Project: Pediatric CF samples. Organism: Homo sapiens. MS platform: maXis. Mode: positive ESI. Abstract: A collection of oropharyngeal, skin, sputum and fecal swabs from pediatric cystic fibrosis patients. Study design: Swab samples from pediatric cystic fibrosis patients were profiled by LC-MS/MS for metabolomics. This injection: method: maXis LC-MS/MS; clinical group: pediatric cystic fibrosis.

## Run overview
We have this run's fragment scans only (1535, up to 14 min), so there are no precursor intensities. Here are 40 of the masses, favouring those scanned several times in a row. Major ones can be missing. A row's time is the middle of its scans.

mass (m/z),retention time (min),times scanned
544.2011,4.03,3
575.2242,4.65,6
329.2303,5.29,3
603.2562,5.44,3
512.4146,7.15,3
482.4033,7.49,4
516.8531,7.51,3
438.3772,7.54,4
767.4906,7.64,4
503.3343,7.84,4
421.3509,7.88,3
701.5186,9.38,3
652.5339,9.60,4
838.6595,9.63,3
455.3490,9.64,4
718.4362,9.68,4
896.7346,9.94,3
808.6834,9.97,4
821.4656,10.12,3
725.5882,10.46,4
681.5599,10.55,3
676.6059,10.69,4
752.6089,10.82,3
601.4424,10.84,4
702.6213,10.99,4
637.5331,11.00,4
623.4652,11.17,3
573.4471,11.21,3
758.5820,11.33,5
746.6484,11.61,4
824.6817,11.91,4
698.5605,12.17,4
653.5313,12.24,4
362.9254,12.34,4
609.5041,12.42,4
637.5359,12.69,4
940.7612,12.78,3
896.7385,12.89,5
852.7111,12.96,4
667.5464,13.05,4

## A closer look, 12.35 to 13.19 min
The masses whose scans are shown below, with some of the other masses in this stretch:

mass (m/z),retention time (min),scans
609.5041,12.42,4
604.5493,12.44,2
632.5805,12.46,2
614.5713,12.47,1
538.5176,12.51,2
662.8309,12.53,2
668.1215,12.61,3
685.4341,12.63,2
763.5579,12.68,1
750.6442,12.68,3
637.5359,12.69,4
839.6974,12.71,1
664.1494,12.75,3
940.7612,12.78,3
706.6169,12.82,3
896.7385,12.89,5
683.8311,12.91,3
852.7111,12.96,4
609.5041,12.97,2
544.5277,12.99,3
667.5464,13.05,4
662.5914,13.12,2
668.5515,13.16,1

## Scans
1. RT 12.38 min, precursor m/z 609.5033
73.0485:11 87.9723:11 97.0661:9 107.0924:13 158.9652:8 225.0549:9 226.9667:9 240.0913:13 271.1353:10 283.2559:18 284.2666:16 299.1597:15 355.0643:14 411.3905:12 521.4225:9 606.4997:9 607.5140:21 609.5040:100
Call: Tentative composition C37H69O6+. This scan alone may not settle the call.

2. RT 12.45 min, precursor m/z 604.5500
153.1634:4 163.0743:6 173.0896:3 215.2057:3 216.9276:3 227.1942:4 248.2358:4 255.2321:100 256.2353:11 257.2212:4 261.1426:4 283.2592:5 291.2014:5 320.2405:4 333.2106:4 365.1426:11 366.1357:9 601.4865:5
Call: Tentative formulas, best first: C35H74NO6+, score 0.23. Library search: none.

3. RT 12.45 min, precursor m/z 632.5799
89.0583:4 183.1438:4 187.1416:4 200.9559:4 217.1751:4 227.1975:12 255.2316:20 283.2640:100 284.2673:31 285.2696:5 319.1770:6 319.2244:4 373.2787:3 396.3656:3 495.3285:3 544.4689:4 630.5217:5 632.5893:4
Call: The ion is C37H78NO6+. This scan alone may not settle the call.

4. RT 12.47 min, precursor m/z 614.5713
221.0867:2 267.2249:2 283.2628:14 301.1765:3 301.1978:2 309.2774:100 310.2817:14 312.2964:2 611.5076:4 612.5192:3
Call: Ion C37H76NO5+, likely [M+NH4]+ of C37H72O5; structure open.
Peak assignments:
- 283.2628 = C18H35O2+
- 309.2774 = C20H37O2+

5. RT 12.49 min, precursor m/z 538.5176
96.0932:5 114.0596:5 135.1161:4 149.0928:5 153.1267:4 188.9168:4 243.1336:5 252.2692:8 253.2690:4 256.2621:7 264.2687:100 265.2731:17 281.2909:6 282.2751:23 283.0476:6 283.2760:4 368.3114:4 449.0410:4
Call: Ion C34H68NO3+, likely [M+H]+ of C34H67NO3; structure open. Likely class: Sphingolipids. This scan alone may not settle the call.
Peak assignments:
- 153.1267 = C10H17O+
- 256.2621 = C16H34NO+
- 264.2687 = C18H34N+

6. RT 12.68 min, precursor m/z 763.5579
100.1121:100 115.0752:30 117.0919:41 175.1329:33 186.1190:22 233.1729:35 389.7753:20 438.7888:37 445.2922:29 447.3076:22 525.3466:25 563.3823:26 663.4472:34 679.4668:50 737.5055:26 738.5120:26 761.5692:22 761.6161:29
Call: Fragments with one fitting formula: 115.0752 C6H11O2+, 100.1121 C6H14N+. Formula: undetermined. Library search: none.

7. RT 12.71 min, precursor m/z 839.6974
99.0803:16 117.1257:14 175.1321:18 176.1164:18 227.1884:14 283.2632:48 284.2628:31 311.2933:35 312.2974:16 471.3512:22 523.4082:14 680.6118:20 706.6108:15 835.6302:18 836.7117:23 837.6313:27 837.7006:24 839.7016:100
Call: Fragments with one fitting formula: 99.0803 C6H11O+. Formula: undetermined. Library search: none.

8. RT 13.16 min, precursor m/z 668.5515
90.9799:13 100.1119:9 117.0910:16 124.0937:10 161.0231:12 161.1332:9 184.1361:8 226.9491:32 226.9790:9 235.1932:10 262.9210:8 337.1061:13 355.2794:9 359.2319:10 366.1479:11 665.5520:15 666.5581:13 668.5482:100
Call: Fragments with one fitting formula: 117.0910 C6H13O2+, 100.1119 C6H14N+. Formula: undetermined. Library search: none.

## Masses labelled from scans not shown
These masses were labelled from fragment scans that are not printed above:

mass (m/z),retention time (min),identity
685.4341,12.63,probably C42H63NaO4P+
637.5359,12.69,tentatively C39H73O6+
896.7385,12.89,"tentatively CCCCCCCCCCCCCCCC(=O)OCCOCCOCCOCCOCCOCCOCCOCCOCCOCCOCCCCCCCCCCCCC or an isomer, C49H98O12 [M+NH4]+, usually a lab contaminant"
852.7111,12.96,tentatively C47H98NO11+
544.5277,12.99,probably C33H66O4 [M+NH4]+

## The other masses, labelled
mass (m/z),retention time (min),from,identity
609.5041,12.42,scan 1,tentatively C37H69O6+
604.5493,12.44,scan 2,unassigned
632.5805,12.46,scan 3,"probably C37H78NO6+, in a PEG-type series, so probably a contaminant"
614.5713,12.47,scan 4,probably C37H72O5 [M+NH4]+
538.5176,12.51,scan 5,probably C34H67NO3 [M+H]+
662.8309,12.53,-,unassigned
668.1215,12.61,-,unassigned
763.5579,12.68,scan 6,unassigned
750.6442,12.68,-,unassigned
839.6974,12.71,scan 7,unassigned
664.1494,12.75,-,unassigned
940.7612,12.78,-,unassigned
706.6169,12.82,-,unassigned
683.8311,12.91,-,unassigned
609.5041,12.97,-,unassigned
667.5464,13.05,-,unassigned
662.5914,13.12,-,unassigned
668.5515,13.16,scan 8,unassigned